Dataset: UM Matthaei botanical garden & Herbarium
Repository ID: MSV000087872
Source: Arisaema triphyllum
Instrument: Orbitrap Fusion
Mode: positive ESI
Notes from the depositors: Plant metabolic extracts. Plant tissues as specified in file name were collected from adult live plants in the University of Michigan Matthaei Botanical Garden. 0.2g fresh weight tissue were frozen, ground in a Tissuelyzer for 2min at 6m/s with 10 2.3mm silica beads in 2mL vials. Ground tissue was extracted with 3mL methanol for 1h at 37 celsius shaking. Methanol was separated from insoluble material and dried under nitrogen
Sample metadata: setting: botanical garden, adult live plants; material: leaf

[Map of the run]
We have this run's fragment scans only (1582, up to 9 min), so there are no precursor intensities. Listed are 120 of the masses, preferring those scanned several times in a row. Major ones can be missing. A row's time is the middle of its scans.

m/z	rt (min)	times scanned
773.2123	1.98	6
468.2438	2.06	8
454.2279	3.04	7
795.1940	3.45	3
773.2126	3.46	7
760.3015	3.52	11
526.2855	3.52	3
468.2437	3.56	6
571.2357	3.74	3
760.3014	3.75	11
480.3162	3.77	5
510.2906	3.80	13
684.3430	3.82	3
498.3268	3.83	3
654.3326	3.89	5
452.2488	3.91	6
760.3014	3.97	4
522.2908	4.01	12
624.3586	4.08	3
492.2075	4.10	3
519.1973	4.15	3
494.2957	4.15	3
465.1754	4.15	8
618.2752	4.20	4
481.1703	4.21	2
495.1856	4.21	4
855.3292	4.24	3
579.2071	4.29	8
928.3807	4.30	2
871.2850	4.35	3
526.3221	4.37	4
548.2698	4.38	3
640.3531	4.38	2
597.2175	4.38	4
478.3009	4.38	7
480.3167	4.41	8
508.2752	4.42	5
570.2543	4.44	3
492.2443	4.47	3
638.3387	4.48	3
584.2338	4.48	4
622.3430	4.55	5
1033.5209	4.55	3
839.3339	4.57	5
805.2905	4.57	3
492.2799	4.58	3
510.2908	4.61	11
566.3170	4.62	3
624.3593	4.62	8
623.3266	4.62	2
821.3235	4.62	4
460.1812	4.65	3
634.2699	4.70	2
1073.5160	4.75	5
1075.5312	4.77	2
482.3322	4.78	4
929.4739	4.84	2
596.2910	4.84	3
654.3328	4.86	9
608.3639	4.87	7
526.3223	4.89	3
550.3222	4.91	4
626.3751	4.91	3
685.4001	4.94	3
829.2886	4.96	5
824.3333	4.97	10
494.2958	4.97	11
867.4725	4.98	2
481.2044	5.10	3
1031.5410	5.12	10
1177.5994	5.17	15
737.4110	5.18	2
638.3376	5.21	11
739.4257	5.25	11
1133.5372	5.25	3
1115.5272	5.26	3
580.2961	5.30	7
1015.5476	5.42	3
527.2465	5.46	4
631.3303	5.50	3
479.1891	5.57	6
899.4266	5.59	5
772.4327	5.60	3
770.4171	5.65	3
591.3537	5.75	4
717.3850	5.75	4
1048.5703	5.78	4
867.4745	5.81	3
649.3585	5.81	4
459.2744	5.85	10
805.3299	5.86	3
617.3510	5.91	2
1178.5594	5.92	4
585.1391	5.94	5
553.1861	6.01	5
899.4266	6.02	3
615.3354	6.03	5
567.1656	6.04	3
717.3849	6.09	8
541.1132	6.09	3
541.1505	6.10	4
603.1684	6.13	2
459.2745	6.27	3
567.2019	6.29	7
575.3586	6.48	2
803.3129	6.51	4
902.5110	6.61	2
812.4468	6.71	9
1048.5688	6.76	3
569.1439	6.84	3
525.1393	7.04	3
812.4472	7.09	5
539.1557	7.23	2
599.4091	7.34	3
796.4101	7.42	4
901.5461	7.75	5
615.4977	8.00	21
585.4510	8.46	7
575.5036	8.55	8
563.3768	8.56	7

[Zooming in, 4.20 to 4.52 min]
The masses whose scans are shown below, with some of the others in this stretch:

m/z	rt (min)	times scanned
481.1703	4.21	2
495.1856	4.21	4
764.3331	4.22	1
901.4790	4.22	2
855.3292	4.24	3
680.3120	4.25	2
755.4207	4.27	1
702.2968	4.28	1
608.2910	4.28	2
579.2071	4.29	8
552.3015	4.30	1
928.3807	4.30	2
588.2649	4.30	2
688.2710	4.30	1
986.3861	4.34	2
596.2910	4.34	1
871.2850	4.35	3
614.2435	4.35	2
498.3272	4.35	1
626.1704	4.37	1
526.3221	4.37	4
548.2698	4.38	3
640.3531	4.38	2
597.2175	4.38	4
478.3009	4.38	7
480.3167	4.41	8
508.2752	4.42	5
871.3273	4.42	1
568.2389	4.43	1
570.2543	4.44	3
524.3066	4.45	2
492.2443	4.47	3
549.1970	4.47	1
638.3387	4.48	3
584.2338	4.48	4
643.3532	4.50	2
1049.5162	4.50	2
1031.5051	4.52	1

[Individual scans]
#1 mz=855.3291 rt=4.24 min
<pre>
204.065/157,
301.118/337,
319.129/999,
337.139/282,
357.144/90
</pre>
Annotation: Tentative composition C41H51N4O16+.
Annotated peaks: 357.144 = C19H21N2O5+ | 337.139 = C16H21N2O6+ | 319.129 = C16H19N2O5+ | 301.118 = C16H17N2O4+ | 204.065 = C11H10NO3+

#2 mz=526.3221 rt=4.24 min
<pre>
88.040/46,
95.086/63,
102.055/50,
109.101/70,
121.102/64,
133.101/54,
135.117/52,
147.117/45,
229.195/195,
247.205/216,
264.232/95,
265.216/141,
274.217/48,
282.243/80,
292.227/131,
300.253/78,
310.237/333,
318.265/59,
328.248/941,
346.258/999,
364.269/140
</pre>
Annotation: Likely formula C24H47NO11 ([M+H]+, ion C24H48NO11+).
Annotated peaks: 364.269 = C18H38NO6+ | 346.258 = C18H36NO5+ | 328.248 = C18H34NO4+ | 318.265 = C17H36NO4+ | 300.253 = C17H34NO3+ | 282.243 = C17H32NO2+ | 274.217 = C18H28NO+ | 265.216 = C17H29O2+ | 264.232 = C17H30NO+ | 247.205 = C17H27O+ | 229.195 = C17H25+ | 147.117 = C11H15+ | 135.117 = C10H15+ | 133.101 = C10H13+ | 121.102 = C9H13+ | 109.101 = C8H13+ | 102.055 = C4H8NO2+ | 95.086 = C7H11+ | 88.040 = C3H6NO2+

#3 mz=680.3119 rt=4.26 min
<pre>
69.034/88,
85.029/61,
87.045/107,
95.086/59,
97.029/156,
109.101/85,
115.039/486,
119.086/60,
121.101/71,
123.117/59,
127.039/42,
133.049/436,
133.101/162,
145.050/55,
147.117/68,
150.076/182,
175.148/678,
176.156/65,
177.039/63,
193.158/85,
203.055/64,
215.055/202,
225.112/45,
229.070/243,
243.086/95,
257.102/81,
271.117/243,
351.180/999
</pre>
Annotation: Likely formula C30H46O16 ([M+NH4]+, ion C30H50NO16+).
Annotated peaks: 351.180 = C19H27O6+ | 271.117 = C13H19O6+ | 257.102 = C12H17O6+ | 243.086 = C11H15O6+ | 229.070 = C10H13O6+ | 225.112 = C12H17O4+ | 215.055 = C9H11O6+ | 203.055 = C8H11O6+ | 193.158 = C13H21O+ | 177.039 = C6H9O6+ | 175.148 = C13H19+ | 150.076 = C5H12NO4+ | 147.117 = C11H15+ | 145.050 = C6H9O4+ | 133.101 = C10H13+ | 133.049 = C5H9O4+ | 127.039 = C6H7O3+ | 123.117 = C9H15+ | 121.101 = C9H13+ | 119.086 = C9H11+ | 115.039 = C5H7O3+ | 109.101 = C8H13+ | 97.029 = C5H5O2+ | 95.086 = C7H11+ | 87.045 = C4H7O2+ | 85.029 = C4H5O2+ | 69.034 = C4H5O+

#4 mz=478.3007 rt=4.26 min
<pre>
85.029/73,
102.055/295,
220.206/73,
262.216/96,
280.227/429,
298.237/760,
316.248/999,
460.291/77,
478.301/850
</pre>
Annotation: Tentative composition C23H44NO9+.
Annotated peaks: 478.301 = C23H44NO9+ precursor | 460.291 = C23H42NO8+ loss of H2O | 316.248 = C17H34NO4+ | 298.237 = C17H32NO3+ | 280.227 = C17H30NO2+ | 262.216 = C17H28NO+ | 220.206 = C15H26N+ | 102.055 = C4H8NO2+ | 85.029 = C4H5O2+

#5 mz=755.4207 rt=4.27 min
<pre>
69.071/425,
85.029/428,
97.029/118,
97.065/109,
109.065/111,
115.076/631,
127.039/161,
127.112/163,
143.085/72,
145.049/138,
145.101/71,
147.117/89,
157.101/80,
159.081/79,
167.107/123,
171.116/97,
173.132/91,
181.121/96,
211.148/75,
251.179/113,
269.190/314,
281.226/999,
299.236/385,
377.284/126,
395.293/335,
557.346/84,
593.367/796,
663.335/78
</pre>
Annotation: Likely formula C39H62O14 ([M+H]+, ion C39H63O14+). Likely class: Steroids and steroid derivatives.
Annotated peaks: 593.367 = C33H53O9+ | 557.346 = C33H49O7+ | 395.293 = C27H39O2+ | 377.284 = C27H37O+ | 299.236 = C21H31O+ | 281.226 = C21H29+ | 269.190 = C19H25O+ | 251.179 = C19H23+ | 211.148 = C16H19+ | 173.132 = C13H17+ | 171.116 = C13H15+ | 167.107 = C10H15O2+ | 159.081 = C11H11O+ | 157.101 = C12H13+ | 147.117 = C11H15+ | 145.101 = C11H13+ | 145.049 = C6H9O4+ | 143.085 = C11H11+ | 127.112 = C8H15O+ | 127.039 = C6H7O3+ | 115.076 = C6H11O2+ | 109.065 = C7H9O+ | 97.065 = C6H9O+ | 97.029 = C5H5O2+ | 85.029 = C4H5O2+ | 69.071 = C5H9+

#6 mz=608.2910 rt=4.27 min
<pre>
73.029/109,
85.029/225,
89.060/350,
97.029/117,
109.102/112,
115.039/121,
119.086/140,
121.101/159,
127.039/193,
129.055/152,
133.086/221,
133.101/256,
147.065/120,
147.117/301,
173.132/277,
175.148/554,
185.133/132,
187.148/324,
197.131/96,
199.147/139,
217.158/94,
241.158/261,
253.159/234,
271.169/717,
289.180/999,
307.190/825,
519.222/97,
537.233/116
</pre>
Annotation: Likely formula C27H42O14 ([M+NH4]+, ion C27H46NO14+).
Annotated peaks: 537.233 = C27H37O11+ | 519.222 = C27H35O10+ | 307.190 = C18H27O4+ | 289.180 = C18H25O3+ | 271.169 = C18H23O2+ | 253.159 = C18H21O+ | 241.158 = C17H21O+ | 217.158 = C15H21O+ | 199.147 = C15H19+ | 187.148 = C14H19+ | 185.133 = C14H17+ | 175.148 = C13H19+ | 173.132 = C13H17+ | 147.117 = C11H15+ | 147.065 = C6H11O4+ | 133.101 = C10H13+ | 133.086 = C6H13O3+ | 129.055 = C6H9O3+ | 127.039 = C6H7O3+ | 121.101 = C9H13+ | 119.086 = C9H11+ | 115.039 = C5H7O3+ | 109.102 = C8H13+ | 97.029 = C5H5O2+ | 89.060 = C4H9O2+ | 85.029 = C4H5O2+ | 73.029 = C3H5O2+

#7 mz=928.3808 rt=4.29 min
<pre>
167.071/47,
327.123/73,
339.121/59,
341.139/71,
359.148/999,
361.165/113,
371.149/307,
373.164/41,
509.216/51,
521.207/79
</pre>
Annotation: Likely formula C43H58O21 ([M+NH4]+, ion C43H62NO21+). Likely class: 2-arylbenzofuran flavonoids.
Annotated peaks: 521.207 = C19H37O16+ | 509.216 = C29H33O8+ | 373.164 = C21H25O6+ | 371.149 = C21H23O6+ | 361.165 = C20H25O6+ | 359.148 = C20H23O6+ | 341.139 = C20H21O5+ | 327.123 = C19H19O5+ | 167.071 = C9H11O3+

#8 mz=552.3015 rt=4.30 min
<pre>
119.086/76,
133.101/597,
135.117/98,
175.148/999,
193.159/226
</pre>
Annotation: Likely formula C25H42O12 ([M+NH4]+, ion C25H46NO12+). Likely class: Prenol lipids.
Chance of each structure for C25H42O12 [M+NH4]+: CC1=C(C=CC(C)OC2OC(CO)C(O)C(O)C2O)C(C)(C)CC(OC2OC(CO)C(O)C(O)C2O)C1: 23% | 3-hydroxy-beta-ionol 3-[glucosyl-(1->6)-glucoside], CC1=C(C=CC(C)O)C(C)(C)CC(OC2OC(COC3OC(CO)C(O)C(O)C3O)C(O)C(O)C2O)C1: 6% | something else: 71%
Annotated peaks: 193.159 = C13H21O+ | 175.148 = C13H19+ | 135.117 = C10H15+ | 133.101 = C10H13+ | 119.086 = C9H11+

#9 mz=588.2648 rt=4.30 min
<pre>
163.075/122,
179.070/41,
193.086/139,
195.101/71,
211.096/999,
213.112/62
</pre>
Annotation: [M+NH4]+ of C27H38O13; a weak lead is COc1cc(C(O)C(CO)Oc2c(OC)cc(CCCO)cc2OC)ccc1OC1OC(CO)C(O)C(O)C1O or something close to it. Likely class: Lignan glycosides.
Annotated peaks: 213.112 = C11H17O4+ | 211.096 = C11H15O4+ | 195.101 = C11H15O3+ | 193.086 = C11H13O3+ | 179.070 = C10H11O3+ | 163.075 = C10H11O2+

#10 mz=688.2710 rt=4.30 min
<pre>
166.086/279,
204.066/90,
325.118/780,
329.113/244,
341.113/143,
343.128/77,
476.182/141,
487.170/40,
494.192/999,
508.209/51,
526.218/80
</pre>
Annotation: Likely formula C33H41N3O13 ([M+H]+, ion C33H42N3O13+).
Annotated peaks: 526.218 = C27H32N3O8+ | 494.192 = C26H28N3O7+ | 487.170 = C24H27N2O9+ | 476.182 = C26H26N3O6+ | 343.128 = C18H19N2O5+ | 341.113 = C18H17N2O5+ | 329.113 = C17H17N2O5+ | 325.118 = C18H17N2O4+ | 204.066 = C11H10NO3+ | 166.086 = C9H12NO2+

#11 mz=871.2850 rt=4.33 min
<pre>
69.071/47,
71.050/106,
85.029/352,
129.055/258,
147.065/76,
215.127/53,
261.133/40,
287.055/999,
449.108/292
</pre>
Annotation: The ion is C39H51O22+. Likely class: Flavonoids.
Annotated peaks: 449.108 = C21H21O11+ | 287.055 = C15H11O6+ | 261.133 = C12H21O6+ | 215.127 = C11H19O4+ | 147.065 = C6H11O4+ | 129.055 = C6H9O3+ | 85.029 = C4H5O2+ | 71.050 = C4H7O+ | 69.071 = C5H9+

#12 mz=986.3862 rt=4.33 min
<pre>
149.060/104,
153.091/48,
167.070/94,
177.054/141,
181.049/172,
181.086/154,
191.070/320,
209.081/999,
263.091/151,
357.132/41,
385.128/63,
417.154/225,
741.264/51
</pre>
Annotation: Likely formula C45H60O23 ([M+NH4]+, ion C45H64NO23+). Likely class: Lignan glycosides.
Annotated peaks: 741.264 = C27H49O23+ | 417.154 = C22H25O8+ | 385.128 = C21H21O7+ | 357.132 = C20H21O6+ | 263.091 = C14H15O5+ | 209.081 = C11H13O4+ | 191.070 = C11H11O3+ | 181.086 = C10H13O3+ | 181.049 = C9H9O4+ | 177.054 = C10H9O3+ | 167.070 = C9H11O3+ | 153.091 = C9H13O2+ | 149.060 = C9H9O2+

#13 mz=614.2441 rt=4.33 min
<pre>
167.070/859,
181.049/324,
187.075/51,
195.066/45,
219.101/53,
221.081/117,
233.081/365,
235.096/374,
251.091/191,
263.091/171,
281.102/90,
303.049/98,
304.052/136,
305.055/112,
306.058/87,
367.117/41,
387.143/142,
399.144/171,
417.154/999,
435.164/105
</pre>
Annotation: Likely formula C28H36O14 ([M+NH4]+, ion C28H40NO14+). Likely class: Lignan glycosides.
Chance of each structure for C28H36O14 [M+NH4]+: COc1cc(C2OCC(C(=O)c3c(OC)cc(OC4OC(CO)C(O)C(O)C4O)cc3OC)C2CO)cc(OC)c1O: 6% | COc1cc(C2OC(C(=O)c3cc(OC)c(OC4OC(CO)C(O)C(O)C4O)c(OC)c3)CC2CO)cc(OC)c1O: 6% | COc1cc(C2OCC3(OC4OC(CO)C(O)C(O)C4O)C(c4cc(OC)c(O)c(OC)c4)OCC23)cc(OC)c1O: 5% | something else: 83%
Annotated peaks: 435.164 = C22H27O9+ | 417.154 = C22H25O8+ | 387.143 = C21H23O7+ | 303.049 = C15H11O7+ | 281.102 = C14H17O6+ | 263.091 = C14H15O5+ | 251.091 = C13H15O5+ | 235.096 = C13H15O4+ | 233.081 = C13H13O4+ | 221.081 = C12H13O4+ | 219.101 = C13H15O3+ | 195.066 = C10H11O4+ | 187.075 = C12H11O2+ | 181.049 = C9H9O4+ | 167.070 = C9H11O3+

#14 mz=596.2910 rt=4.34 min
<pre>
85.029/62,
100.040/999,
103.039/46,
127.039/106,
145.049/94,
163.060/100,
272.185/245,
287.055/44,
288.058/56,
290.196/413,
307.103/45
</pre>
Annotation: Tentative composition C26H46NO14+.
Annotated peaks: 307.103 = C12H19O9+ | 290.196 = C14H28NO5+ | 287.055 = C15H11O6+ | 272.185 = C14H26NO4+ | 163.060 = C6H11O5+ | 145.049 = C6H9O4+ | 127.039 = C6H7O3+ | 103.039 = C4H7O3+ | 100.040 = C4H6NO2+ | 85.029 = C4H5O2+

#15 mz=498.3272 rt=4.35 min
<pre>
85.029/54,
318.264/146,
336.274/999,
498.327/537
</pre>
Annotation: The ion is C23H48NO10+. Likely class: Fatty Acyls.
Annotated peaks: 498.327 = C23H48NO10+ precursor | 336.274 = C17H38NO5+ | 318.264 = C17H36NO4+ | 85.029 = C4H5O2+

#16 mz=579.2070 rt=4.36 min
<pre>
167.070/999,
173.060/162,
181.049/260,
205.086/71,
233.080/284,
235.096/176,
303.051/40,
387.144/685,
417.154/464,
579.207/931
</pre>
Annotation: Appears at about the same time as scan 13, and together they fit one molecule, C28H36O14, as [M+NH4]+ there and [M+H-H2O]+ here. So this ion is probably C28H35O13+.
Chance of each structure for C28H36O14 [M+H-H2O]+: COc1cc(C2OCC3(OC4OC(CO)C(O)C(O)C4O)C(c4cc(OC)c(O)c(OC)c4)OCC23)cc(OC)c1O: 15% | something else: 85%
Annotated peaks: 579.207 = C28H35O13+ precursor | 417.154 = C22H25O8+ | 387.144 = C21H23O7+ | 303.051 = C15H11O7+ | 235.096 = C13H15O4+ | 233.080 = C13H13O4+ | 205.086 = C12H13O3+ | 181.049 = C9H9O4+ | 173.060 = C11H9O2+ | 167.070 = C9H11O3+

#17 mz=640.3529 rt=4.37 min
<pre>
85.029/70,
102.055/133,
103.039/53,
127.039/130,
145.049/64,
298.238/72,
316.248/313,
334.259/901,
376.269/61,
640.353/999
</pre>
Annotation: Tentative composition C29H54NO14+.
Annotated peaks: 640.353 = C29H54NO14+ precursor | 376.269 = C19H38NO6+ | 334.259 = C17H36NO5+ | 316.248 = C17H34NO4+ | 298.238 = C17H32NO3+ | 145.049 = C6H9O4+ | 127.039 = C6H7O3+ | 103.039 = C4H7O3+ | 102.055 = C4H8NO2+ | 85.029 = C4H5O2+

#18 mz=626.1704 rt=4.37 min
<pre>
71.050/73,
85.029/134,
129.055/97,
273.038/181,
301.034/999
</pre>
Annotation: Likely formula C27H28O16 ([M+NH4]+, ion C27H32NO16+).
Annotated peaks: 301.034 = C15H9O7+ | 273.038 = C14H9O6+ | 129.055 = C6H9O3+ | 85.029 = C4H5O2+ | 71.050 = C4H7O+

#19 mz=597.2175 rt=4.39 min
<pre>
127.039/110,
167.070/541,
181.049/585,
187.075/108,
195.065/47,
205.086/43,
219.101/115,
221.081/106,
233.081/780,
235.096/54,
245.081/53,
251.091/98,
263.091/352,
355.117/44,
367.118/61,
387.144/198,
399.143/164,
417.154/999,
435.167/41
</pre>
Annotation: Appears at about the same time as scan 13, and together they fit one molecule, C28H36O14, as [M+NH4]+ there and [M+H]+ here. [M+H]+ of C28H36O14; a weak lead is COc1cc(C(=O)C2COC(c3cc(OC)c(OC4OC(CO)C(O)C(O)C4O)c(OC)c3)C2CO)cc(OC)c1O or something close to it. Likely class: Lignan glycosides.
Annotated peaks: 417.154 = C22H25O8+ | 399.143 = C22H23O7+ | 387.144 = C21H23O7+ | 355.117 = C20H19O6+ | 263.091 = C14H15O5+ | 251.091 = C13H15O5+ | 245.081 = C14H13O4+ | 235.096 = C13H15O4+ | 233.081 = C13H13O4+ | 221.081 = C12H13O4+ | 219.101 = C13H15O3+ | 205.086 = C12H13O3+ | 195.065 = C10H11O4+ | 187.075 = C12H11O2+ | 181.049 = C9H9O4+ | 167.070 = C9H11O3+ | 127.039 = C6H7O3+

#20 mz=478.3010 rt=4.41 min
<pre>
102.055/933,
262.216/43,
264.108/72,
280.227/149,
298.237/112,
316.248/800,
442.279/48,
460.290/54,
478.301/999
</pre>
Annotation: Tentative composition C23H44NO9+.
Annotated peaks: 478.301 = C23H44NO9+ precursor | 460.290 = C23H42NO8+ loss of H2O | 442.279 = C23H40NO7+ loss of 2 H2O | 316.248 = C17H34NO4+ | 298.237 = C17H32NO3+ | 280.227 = C17H30NO2+ | 264.108 = C10H18NO7+ | 262.216 = C17H28NO+ | 102.055 = C4H8NO2+

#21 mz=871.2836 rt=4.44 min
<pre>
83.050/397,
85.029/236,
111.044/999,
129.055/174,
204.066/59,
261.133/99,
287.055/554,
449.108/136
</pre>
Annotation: Tentative composition C39H51O22+. Likely class: Flavonoids. This scan alone may not settle the call.
Annotated peaks: 449.108 = C21H21O11+ | 287.055 = C15H11O6+ | 261.133 = C12H21O6+ | 129.055 = C6H9O3+ | 111.044 = C6H7O2+ | 85.029 = C4H5O2+ | 83.050 = C5H7O+

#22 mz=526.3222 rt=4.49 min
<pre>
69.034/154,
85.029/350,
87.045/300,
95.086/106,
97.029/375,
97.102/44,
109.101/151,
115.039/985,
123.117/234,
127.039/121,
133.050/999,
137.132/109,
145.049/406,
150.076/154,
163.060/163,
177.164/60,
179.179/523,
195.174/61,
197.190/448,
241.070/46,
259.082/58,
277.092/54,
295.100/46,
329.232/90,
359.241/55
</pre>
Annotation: [M+NH4]+ of C24H44O11; a weak lead is CC(O)CCC1C(C)CC(OC2OC(COC3OCC(O)(CO)C3O)C(O)C(O)C2O)CC1(C)C or something close to it.
Annotated peaks: 359.241 = C19H35O6+ | 329.232 = C18H33O5+ | 277.092 = C11H17O8+ | 259.082 = C11H15O7+ | 241.070 = C11H13O6+ | 197.190 = C13H25O+ | 195.174 = C13H23O+ | 179.179 = C13H23+ | 177.164 = C13H21+ | 163.060 = C6H11O5+ | 150.076 = C5H12NO4+ | 145.049 = C6H9O4+ | 137.132 = C10H17+ | 133.050 = C5H9O4+ | 127.039 = C6H7O3+ | 123.117 = C9H15+ | 115.039 = C5H7O3+ | 109.101 = C8H13+ | 97.102 = C7H13+ | 97.029 = C5H5O2+ | 95.086 = C7H11+ | 87.045 = C4H7O2+ | 85.029 = C4H5O2+ | 69.034 = C4H5O+

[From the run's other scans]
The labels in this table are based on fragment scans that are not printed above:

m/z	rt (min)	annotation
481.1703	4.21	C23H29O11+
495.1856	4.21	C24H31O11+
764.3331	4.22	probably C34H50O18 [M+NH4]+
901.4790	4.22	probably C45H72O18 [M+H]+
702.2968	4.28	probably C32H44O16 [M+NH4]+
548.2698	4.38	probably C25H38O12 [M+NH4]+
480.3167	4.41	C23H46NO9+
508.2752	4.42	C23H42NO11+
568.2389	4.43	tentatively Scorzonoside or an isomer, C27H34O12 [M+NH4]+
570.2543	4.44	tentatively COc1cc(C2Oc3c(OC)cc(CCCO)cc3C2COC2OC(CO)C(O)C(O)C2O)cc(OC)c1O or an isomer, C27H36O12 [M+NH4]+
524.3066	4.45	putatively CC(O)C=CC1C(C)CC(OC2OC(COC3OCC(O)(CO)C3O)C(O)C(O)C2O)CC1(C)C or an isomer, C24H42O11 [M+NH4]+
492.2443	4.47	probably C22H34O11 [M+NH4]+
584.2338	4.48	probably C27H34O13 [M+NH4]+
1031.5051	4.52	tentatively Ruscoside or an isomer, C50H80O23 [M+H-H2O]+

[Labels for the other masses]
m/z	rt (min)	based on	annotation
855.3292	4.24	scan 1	tentatively C41H51N4O16+
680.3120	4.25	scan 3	probably C30H46O16 [M+NH4]+
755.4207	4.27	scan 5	probably C39H62O14 [M+H]+
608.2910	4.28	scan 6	probably C27H42O14 [M+NH4]+
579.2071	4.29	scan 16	C28H35O13+
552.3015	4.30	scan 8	probably C25H42O12 [M+NH4]+
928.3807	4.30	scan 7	probably C43H58O21 [M+NH4]+
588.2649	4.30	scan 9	tentatively COc1cc(C(O)C(CO)Oc2c(OC)cc(CCCO)cc2OC)ccc1OC1OC(CO)C(O)C(O)C1O or an isomer, C27H38O13 [M+NH4]+
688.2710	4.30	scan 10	probably C33H41N3O13 [M+H]+
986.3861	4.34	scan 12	probably C45H60O23 [M+NH4]+
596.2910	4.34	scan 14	tentatively C26H46NO14+
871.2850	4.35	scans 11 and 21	C39H51O22+
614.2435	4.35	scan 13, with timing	probably [M+NH4]+ of the molecule that gives 597.2175 (C28H36O14)
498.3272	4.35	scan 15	C23H48NO10+
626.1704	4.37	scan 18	probably C27H28O16 [M+NH4]+
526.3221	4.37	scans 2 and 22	tentatively CC(O)CCC1C(C)CC(OC2OC(COC3OCC(O)(CO)C3O)C(O)C(O)C2O)CC1(C)C or an isomer, C24H44O11 [M+NH4]+
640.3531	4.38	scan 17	tentatively C29H54NO14+
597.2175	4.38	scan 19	tentatively COc1cc(C(=O)C2COC(c3cc(OC)c(OC4OC(CO)C(O)C(O)C4O)c(OC)c3)C2CO)cc(OC)c1O or an isomer, C28H36O14 [M+H]+
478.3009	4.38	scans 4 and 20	tentatively C23H44NO9+
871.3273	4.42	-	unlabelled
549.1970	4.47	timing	probably [M+H-H2O]+ of the molecule that gives 584.2338 (C27H34O13)
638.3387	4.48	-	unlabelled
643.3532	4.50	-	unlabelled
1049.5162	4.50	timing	probably [M+H]+ of the molecule that gives 1031.5051 (tentatively Ruscoside or an isomer)

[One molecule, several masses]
- At 4.38 min, 2 masses probably come from one molecule, tentatively COc1cc(C(=O)C2COC(c3cc(OC)c(OC4OC(CO)C(O)C(O)C4O)c(OC)c3)C2CO)cc(OC)c1O or an isomer (C28H36O14): 597.2175 [M+H]+ and 614.2435 [M+NH4]+.
- At 4.48 min, 2 masses probably come from one molecule, C27H34O13: 584.2338 [M+NH4]+ and 549.1970 [M+H-H2O]+.
- At 4.52 min, 2 masses probably come from one molecule, tentatively Ruscoside or an isomer (C50H80O23): 1031.5051 [M+H-H2O]+ and 1049.5162 [M+H]+.